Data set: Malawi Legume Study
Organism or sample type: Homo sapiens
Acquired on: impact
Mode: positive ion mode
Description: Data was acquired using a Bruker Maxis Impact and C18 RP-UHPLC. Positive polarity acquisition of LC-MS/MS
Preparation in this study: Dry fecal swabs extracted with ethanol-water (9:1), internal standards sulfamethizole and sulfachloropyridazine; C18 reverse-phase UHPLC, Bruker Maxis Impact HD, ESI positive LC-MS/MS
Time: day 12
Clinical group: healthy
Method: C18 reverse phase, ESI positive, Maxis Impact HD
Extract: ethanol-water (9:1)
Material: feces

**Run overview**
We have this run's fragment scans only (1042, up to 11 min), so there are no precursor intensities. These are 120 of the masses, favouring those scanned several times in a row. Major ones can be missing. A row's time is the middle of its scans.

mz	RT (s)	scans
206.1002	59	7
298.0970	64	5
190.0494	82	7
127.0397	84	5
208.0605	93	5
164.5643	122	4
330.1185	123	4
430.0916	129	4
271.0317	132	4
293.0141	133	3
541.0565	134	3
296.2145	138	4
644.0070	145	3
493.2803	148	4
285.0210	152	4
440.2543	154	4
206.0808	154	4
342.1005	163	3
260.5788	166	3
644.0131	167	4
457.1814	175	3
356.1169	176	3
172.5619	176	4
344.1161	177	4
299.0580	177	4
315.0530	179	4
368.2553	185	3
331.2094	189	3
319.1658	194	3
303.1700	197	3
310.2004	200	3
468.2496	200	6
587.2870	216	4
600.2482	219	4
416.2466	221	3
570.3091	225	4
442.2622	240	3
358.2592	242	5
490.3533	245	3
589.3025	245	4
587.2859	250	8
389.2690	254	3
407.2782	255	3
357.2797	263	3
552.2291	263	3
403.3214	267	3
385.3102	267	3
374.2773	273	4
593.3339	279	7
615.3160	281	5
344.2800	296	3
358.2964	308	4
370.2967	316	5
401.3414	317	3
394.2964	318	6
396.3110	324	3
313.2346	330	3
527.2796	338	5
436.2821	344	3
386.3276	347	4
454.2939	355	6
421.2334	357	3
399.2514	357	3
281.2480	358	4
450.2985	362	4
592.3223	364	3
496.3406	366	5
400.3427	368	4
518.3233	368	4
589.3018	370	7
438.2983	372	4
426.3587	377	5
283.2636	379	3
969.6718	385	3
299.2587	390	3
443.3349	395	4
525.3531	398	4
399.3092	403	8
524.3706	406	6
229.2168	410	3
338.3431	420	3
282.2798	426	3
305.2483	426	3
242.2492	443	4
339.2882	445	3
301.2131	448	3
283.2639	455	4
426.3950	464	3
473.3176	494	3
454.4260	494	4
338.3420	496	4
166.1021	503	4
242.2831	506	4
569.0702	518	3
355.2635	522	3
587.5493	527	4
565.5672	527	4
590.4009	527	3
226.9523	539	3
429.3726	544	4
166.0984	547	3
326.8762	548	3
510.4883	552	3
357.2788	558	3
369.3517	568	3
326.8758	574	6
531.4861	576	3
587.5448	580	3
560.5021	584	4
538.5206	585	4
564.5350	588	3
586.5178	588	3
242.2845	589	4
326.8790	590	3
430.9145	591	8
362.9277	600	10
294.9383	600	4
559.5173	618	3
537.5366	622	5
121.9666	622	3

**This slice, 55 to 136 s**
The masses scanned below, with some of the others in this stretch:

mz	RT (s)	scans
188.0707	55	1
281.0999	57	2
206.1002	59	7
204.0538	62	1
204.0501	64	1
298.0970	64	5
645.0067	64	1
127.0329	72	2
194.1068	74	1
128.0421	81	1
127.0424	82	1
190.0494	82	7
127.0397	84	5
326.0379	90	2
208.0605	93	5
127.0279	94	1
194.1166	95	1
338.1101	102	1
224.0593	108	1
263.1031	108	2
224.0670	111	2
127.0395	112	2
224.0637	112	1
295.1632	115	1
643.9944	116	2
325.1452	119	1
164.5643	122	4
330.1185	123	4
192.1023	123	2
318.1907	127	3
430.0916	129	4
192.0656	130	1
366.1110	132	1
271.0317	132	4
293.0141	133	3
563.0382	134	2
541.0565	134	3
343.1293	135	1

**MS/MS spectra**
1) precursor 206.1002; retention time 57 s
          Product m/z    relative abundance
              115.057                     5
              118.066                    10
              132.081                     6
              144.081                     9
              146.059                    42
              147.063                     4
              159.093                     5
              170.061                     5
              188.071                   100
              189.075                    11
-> By mass alone: 144.081 C10H10N+, 132.081 C9H10N+, 118.066 C8H8N+.

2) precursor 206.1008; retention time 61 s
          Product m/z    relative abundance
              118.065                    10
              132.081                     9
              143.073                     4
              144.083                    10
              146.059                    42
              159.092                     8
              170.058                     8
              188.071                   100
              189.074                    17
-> By mass alone: 132.081 C9H10N+, 118.065 C8H8N+.

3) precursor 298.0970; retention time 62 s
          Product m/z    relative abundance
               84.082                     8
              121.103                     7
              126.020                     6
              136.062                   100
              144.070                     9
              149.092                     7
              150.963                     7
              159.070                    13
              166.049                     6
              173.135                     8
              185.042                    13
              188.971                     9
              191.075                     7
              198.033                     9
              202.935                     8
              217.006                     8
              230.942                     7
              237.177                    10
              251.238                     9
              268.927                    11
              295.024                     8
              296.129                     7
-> [M+H]+ of C11H15N5O3S; best candidate, uncertain: 5'-methylthioadenosine, CSCC1OC(n2cnc3c(N)ncnc32)C(O)C1O. A better scan would help confirm this. Estimated probability 0.52.
Peak formulas, by exact mass: 84.082 C5H10N+; 136.062 C5H6N5+; 149.092 C5H13N2O3+; 159.070 C5H11N4S+; 166.049 C8H8NO3+; 198.033 C7H8N3O2S+
Structure candidates for C11H15N5O3S [M+H]+, most likely first: 5'-methylthioadenosine, CSCC1OC(n2cnc3c(N)ncnc32)C(O)C1O 0.52; CSC1C(O)C(CO)OC1n1cnc2c(N)ncnc21 0.12; CC1(n2cnc3c(N)ncnc32)OC(CO)C(O)C1S 0.05; other 0.31

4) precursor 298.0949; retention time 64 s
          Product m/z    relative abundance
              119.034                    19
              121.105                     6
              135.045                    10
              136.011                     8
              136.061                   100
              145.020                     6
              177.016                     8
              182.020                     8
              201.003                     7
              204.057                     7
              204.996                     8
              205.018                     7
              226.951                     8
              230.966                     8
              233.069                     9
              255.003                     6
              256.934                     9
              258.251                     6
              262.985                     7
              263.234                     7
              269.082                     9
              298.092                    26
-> C11H16N5O3S+; most likely C11H15N5O3S as [M+H]+. No structure assigned. A better scan would help confirm this. Estimated probability 0.71.
Peak formulas, by exact mass: 135.045 C8H7O2+; 136.061 C5H6N5+; 205.018 C8H5N4OS+
Structure candidates for C11H15N5O3S [M+H]+, most likely first: 5'-methylthioadenosine, CSCC1OC(n2cnc3c(N)ncnc32)C(O)C1O 0.18; CSC1C(O)C(CO)OC1n1cnc2c(N)ncnc21 0.05; other 0.77

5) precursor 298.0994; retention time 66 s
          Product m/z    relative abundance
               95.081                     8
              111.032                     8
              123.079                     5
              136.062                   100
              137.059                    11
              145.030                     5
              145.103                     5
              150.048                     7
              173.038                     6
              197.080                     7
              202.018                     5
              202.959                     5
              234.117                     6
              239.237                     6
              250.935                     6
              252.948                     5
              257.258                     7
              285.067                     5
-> [M+H]+ of C11H15N5O3S; a weak lead is 5'-methylthioadenosine, CSCC1OC(n2cnc3c(N)ncnc32)C(O)C1O or something close to it. A better scan would help confirm this. Estimated probability 0.58.
Peak formulas, by exact mass: 136.062 C5H6N5+; 137.059 C8H9O2+; 173.038 C6H9N2O2S+
Structure candidates for C11H15N5O3S [M+H]+, most likely first: 5'-methylthioadenosine, CSCC1OC(n2cnc3c(N)ncnc32)C(O)C1O 0.19; other 0.81

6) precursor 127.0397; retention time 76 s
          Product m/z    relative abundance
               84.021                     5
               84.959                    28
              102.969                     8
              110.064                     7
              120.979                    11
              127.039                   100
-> Best ion formula, uncertain: C6H7O3+. A better scan would help confirm this.

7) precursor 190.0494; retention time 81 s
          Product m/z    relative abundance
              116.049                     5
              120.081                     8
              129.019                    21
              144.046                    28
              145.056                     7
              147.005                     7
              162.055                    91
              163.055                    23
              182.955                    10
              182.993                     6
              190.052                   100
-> C10H8NO3+; most likely C10H7NO3 as [M+H]+. No structure assigned. A better scan would help confirm this. Estimated probability 0.87.
Peak formulas, by exact mass: 116.049 C8H6N+ (C2H2O3 lost); 144.046 C9H6NO+ (CH2O2 lost); 162.055 C9H8NO2+ (CO lost); 190.052 precursor
Structure candidates for C10H7NO3 [M+H]+, most likely first: Kynurenic acid, O=C(O)c1cc(=O)c2ccccc2[nH]1 0.23; 8-hydroxy-2-quinolinecarboxylic acid, O=C(O)c1ccc2cccc(O)c2n1 0.06; other 0.71

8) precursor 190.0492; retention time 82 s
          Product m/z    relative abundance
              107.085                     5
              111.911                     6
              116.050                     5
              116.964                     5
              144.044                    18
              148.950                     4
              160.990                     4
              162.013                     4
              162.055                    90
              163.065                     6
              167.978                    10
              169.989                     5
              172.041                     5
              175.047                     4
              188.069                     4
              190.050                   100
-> C10H8NO3+; most likely C10H7NO3 as [M+H]+. No structure assigned. A better scan would help confirm this. Estimated probability 0.93.
Peak formulas, by exact mass: 116.050 C8H6N+ (C2H2O3 lost); 144.044 C9H6NO+ (CH2O2 lost); 162.055 C9H8NO2+ (CO lost); 190.050 precursor
Structure candidates for C10H7NO3 [M+H]+, most likely first: Kynurenic acid, O=C(O)c1cc(=O)c2ccccc2[nH]1 0.45; 8-hydroxy-2-quinolinecarboxylic acid, O=C(O)c1ccc2cccc(O)c2n1 0.06; other 0.49

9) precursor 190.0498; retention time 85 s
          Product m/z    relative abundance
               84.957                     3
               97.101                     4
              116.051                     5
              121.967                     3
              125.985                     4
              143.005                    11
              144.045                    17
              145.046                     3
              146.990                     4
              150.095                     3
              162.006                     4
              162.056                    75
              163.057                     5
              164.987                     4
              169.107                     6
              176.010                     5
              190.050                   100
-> C10H8NO3+; most likely C10H7NO3 as [M+H]+. No structure assigned. A better scan would help confirm this. Estimated probability 0.91.
Peak formulas, by exact mass: 116.051 C8H6N+ (C2H2O3 lost); 144.045 C9H6NO+ (CH2O2 lost); 162.056 C9H8NO2+ (CO lost); 190.050 precursor
Structure candidates for C10H7NO3 [M+H]+, most likely first: Kynurenic acid, O=C(O)c1cc(=O)c2ccccc2[nH]1 0.25; 8-hydroxy-2-quinolinecarboxylic acid, O=C(O)c1ccc2cccc(O)c2n1 0.07; other 0.68

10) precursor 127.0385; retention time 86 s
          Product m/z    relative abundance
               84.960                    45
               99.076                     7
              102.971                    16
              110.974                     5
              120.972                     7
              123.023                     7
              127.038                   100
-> Best ion formula, uncertain: C6H7O3+. A better scan would help confirm this.

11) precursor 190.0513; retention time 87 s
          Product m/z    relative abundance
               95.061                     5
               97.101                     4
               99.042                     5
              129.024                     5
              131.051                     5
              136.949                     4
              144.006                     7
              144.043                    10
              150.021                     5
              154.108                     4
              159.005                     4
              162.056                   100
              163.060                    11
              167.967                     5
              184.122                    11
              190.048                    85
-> [M+H]+ of C10H7NO3; best candidate, uncertain: Kynurenic acid, O=C(O)c1cc(=O)c2ccccc2[nH]1. A better scan would help confirm this. Estimated probability 0.59.
Peak formulas, by exact mass: 144.043 C9H6NO+ (CH2O2 lost); 162.056 C9H8NO2+ (CO lost); 190.048 precursor
Structure candidates for C10H7NO3 [M+H]+, most likely first: Kynurenic acid, O=C(O)c1cc(=O)c2ccccc2[nH]1 0.59; 8-hydroxy-2-quinolinecarboxylic acid, O=C(O)c1ccc2cccc(O)c2n1 0.04; other 0.37

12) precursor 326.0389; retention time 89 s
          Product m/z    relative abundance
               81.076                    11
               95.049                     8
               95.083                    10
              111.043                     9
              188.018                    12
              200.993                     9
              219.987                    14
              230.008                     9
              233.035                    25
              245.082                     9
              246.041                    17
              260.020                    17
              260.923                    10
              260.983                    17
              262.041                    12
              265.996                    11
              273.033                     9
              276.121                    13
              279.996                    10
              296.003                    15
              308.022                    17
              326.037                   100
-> Best ion formula, uncertain: C11H12N5O3S2+. A better scan would help confirm this.

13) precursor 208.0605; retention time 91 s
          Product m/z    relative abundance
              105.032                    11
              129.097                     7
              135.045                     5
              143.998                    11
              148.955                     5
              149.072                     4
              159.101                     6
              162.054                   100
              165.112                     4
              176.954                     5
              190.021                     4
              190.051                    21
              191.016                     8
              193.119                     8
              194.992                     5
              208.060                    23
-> C10H10NO4+; most likely C10H9NO4 as [M+H]+. No structure assigned. A better scan would help confirm this. Estimated probability 0.86.
Peak formulas, by exact mass: 135.045 C8H7O2+ (C2H3NO2 lost); 162.054 C9H8NO2+ (CH2O2 lost); 190.051 C10H8NO3+ (H2O lost); 208.060 precursor
Structure candidates for C10H9NO4 [M+H]+, most likely first: 2-(6-hydroxy-2-oxo-1,3-dihydroindol-3-yl)acetic acid, O=C(O)CC1C(=O)Nc2cc(O)ccc21 0.06; 2-(7-hydroxy-2-oxo-1,3-dihydroindol-3-yl)acetic acid, O=C(O)CC1C(=O)Nc2c(O)cccc21 0.06; 2-(5-hydroxy-2-oxo-1,3-dihydroindol-3-yl)acetic acid, O=C(O)CC1C(=O)Nc2ccc(O)cc21 (in silico) 0.04; other 0.84

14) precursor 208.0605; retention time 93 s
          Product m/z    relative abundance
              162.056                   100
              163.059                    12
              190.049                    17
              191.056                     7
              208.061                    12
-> C10H10NO4+; most likely C10H9NO4 as [M+H]+. No structure assigned. A better scan would help confirm this. Estimated probability 0.91.
Peak formulas, by exact mass: 162.056 C9H8NO2+ (CH2O2 lost); 190.049 C10H8NO3+ (H2O lost); 208.061 precursor
Structure candidates for C10H9NO4 [M+H]+, most likely first: 2-(6-hydroxy-2-oxo-1,3-dihydroindol-3-yl)acetic acid, O=C(O)CC1C(=O)Nc2cc(O)ccc21 0.15; 2-(5-hydroxy-2-oxo-1,3-dihydroindol-3-yl)acetic acid, O=C(O)CC1C(=O)Nc2ccc(O)cc21 (in silico) 0.06; other 0.79

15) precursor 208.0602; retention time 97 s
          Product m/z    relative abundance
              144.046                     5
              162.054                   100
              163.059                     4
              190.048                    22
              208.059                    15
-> C10H10NO4+; most likely C10H9NO4 as [M+H]+. No structure assigned. A better scan would help confirm this. Estimated probability 0.92.
Peak formulas, by exact mass: 144.046 C9H6NO+ (CH2O2 + H2O lost); 162.054 C9H8NO2+ (CH2O2 lost); 208.059 precursor

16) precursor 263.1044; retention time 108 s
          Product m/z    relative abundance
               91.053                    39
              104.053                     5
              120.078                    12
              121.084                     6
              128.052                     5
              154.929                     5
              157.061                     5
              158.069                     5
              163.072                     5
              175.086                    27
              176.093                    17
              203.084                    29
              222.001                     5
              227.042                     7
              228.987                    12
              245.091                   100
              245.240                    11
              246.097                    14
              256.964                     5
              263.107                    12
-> Best ion formula, uncertain: C13H15N2O4+. A better scan would help confirm this. Estimated probability 0.55.
Peak formulas, by exact mass: 91.053 C7H7+; 157.061 C6H9N2O3+; 163.072 C5H11N2O4+; 175.086 C10H11N2O+ (C3H4O3 lost); 245.091 C13H13N2O3+ (H2O lost)

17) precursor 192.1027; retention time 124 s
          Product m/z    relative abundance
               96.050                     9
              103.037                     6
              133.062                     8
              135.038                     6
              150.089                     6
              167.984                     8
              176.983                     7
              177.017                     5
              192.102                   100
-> Best ion formula, uncertain: C11H14NO2+. A better scan would help confirm this.

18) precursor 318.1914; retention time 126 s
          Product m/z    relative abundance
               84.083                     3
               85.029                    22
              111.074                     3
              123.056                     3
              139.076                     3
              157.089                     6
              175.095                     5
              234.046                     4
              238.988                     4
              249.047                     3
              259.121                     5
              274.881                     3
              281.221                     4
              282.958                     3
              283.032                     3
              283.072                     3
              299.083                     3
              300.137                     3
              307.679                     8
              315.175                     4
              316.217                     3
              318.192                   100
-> Composition C15H28NO6+; not identified further. A better scan would help confirm this.

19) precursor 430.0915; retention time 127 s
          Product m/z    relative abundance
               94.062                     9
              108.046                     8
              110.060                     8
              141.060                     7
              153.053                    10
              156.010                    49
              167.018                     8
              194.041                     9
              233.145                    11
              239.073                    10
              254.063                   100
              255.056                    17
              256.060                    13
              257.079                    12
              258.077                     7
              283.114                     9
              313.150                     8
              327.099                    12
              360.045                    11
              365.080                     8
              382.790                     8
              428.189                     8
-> [M+H]+ of C16H19N3O9S; best candidate, uncertain: Cc1cc(N(C2OC(C(=O)O)C(O)C(O)C2O)S(=O)(=O)c2ccc(N)cc2)no1. A better scan would help confirm this. Estimated probability 0.66.
Peak formulas, by exact mass: 108.046 C6H6NO+; 110.060 C6H8NO+; 156.010 C6H6NO2S+; 167.018 C4H7O7+; 194.041 C4H8N3O6+; 239.073 C12H15O3S+; 327.099 C14H19N2O5S+
Structure candidates for C16H19N3O9S [M+H]+, most likely first: Cc1cc(N(C2OC(C(=O)O)C(O)C(O)C2O)S(=O)(=O)c2ccc(N)cc2)no1 0.66; Cc1cc(N(C(=O)C2OC(O)C(O)C(O)C2O)S(=O)(=O)c2ccc(N)cc2)no1 0.03; other 0.31

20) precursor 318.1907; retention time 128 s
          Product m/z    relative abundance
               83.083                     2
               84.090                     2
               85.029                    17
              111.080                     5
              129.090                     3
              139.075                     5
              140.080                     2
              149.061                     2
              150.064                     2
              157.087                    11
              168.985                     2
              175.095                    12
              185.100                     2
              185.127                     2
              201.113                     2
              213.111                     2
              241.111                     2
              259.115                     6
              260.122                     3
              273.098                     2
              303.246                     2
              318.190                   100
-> A weak lead: CAR 8:1;O2, C15H27NO6, [M+H]+. Estimated probability 0.58.
Peak formulas, by exact mass: 85.029 C4H5O2+; 111.080 C7H11O+; 129.090 C7H13O2+; 139.075 C8H11O2+; 149.061 C9H9O2+; 201.113 C10H17O4+; 213.111 C11H17O4+; 318.190 precursor

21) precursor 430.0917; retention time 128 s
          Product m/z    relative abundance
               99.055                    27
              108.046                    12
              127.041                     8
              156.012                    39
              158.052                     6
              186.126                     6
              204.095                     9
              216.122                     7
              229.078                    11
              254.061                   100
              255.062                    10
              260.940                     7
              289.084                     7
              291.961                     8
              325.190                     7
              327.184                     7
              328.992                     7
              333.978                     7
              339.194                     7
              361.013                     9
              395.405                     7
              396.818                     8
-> [M+H]+ of C16H19N3O9S; best candidate, uncertain: Cc1cc(N(C2OC(C(=O)O)C(O)C(O)C2O)S(=O)(=O)c2ccc(N)cc2)no1. A better scan would help confirm this. Estimated probability 0.67.
Peak formulas, by exact mass: 99.055 C4H7N2O+; 156.012 C6H6NO2S+; 229.078 C16H9N2+; 254.061 C10H12N3O3S+
Structure candidates for C16H19N3O9S [M+H]+, most likely first: Cc1cc(N(C2OC(C(=O)O)C(O)C(O)C2O)S(=O)(=O)c2ccc(N)cc2)no1 0.67; Cc1cc(N(C(=O)C2OC(O)C(O)C(O)C2O)S(=O)(=O)c2ccc(N)cc2)no1 0.03; other 0.30

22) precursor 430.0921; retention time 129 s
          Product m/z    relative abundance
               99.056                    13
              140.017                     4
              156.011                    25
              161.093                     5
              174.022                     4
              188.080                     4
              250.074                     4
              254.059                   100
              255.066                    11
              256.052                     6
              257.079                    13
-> [M+H]+ of C16H19N3O9S; best candidate, uncertain: Cc1cc(N(C2OC(C(=O)O)C(O)C(O)C2O)S(=O)(=O)c2ccc(N)cc2)no1. A better scan would help confirm this. Estimated probability 0.66.
Peak formulas, by exact mass: 99.056 C4H7N2O+; 140.017 C6H6NOS+; 156.011 C6H6NO2S+; 161.093 C6H13N2O3+; 174.022 C6H8NO3S+; 250.074 C9H16NO5S+; 254.059 C10H12N3O3S+; 256.052 C13H10N3OS+
Structure candidates for C16H19N3O9S [M+H]+, most likely first: Cc1cc(N(C2OC(C(=O)O)C(O)C(O)C2O)S(=O)(=O)c2ccc(N)cc2)no1 0.66; Cc1cc(N(C(=O)C2OC(O)C(O)C(O)C2O)S(=O)(=O)c2ccc(N)cc2)no1 0.03; other 0.31

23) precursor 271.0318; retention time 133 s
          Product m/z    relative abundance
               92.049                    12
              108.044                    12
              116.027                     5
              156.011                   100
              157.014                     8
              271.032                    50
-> Putatively sulfamethizole (C9H10N4O2S2, [M+H]+): Cc1nnc(NS(=O)(=O)c2ccc(N)cc2)s1 A positional isomer or stereoisomer could give the same spectrum. Class: Benzenoids > Benzene and substituted derivatives.
Peak formulas, by exact mass: 92.049 C6H6N+; 108.044 C6H6NO+; 116.027 C3H6N3S+; 156.011 C6H6NO2S+; 271.032 precursor

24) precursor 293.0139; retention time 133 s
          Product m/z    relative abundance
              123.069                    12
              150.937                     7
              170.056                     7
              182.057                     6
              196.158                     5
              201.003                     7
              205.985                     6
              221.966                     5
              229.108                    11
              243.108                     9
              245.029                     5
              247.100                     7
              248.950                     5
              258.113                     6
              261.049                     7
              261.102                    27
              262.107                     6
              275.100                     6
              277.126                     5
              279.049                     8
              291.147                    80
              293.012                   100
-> Appears at about the same time as scan 23, and the two masses fit one molecule, C9H10N4O2S2, as [M+H]+ there and [M+Na]+ here. The ion is then C9H10N4NaO2S2+.

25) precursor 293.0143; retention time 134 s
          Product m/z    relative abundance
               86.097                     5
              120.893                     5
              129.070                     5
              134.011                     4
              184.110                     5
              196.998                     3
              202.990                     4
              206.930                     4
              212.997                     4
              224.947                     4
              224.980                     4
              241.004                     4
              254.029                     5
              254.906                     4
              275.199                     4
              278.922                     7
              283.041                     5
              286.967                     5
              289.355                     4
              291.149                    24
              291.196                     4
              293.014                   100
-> Comes out with scan 23, and together they fit one molecule, C9H10N4O2S2, as [M+H]+ there and [M+Na]+ here. The ion is then C9H10N4NaO2S2+.

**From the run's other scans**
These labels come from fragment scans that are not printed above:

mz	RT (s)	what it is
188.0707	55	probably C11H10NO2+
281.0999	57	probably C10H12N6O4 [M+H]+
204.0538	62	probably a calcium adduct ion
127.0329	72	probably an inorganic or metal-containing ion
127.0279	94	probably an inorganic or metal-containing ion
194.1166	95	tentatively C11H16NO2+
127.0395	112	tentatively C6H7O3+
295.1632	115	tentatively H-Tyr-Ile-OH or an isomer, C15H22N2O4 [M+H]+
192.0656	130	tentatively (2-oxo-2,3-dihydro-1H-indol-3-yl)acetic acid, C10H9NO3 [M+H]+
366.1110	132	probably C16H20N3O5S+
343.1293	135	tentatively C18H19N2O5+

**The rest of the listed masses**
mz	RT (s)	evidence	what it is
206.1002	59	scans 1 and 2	unlabelled
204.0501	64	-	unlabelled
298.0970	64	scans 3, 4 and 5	tentatively 5'-methylthioadenosine, C11H15N5O3S [M+H]+
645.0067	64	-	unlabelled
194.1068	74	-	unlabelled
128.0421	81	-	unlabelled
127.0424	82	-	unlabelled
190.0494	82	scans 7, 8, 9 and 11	tentatively Kynurenic acid, C10H7NO3 [M+H]+
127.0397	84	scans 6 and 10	tentatively C6H7O3+
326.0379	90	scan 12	tentatively C11H12N5O3S2+
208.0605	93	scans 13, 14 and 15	probably C10H9NO4 [M+H]+
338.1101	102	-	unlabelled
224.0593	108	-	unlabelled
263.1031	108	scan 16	tentatively C13H15N2O4+
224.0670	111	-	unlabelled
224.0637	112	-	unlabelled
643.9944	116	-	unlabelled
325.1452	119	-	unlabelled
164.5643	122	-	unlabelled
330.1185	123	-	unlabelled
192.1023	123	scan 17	tentatively C11H14NO2+
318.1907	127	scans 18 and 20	tentatively CAR 8:1;O2, C15H27NO6 [M+H]+
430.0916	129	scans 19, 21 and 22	tentatively Cc1cc(N(C2OC(C(=O)O)C(O)C(O)C2O)S(=O)(=O)c2ccc(N)cc2)no1, C16H19N3O9S [M+H]+
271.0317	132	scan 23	putatively sulfamethizole, C9H10N4O2S2 [M+H]+, often an added standard
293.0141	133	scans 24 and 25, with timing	probably [M+Na]+ of the molecule that gives 271.0317 (putatively sulfamethizole), often an added standard
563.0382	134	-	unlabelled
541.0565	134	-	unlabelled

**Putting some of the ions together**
- At 132 s, 2 masses probably come from one molecule, putatively sulfamethizole (C9H10N4O2S2), often an added standard: 271.0317 [M+H]+ and 293.0141 [M+Na]+.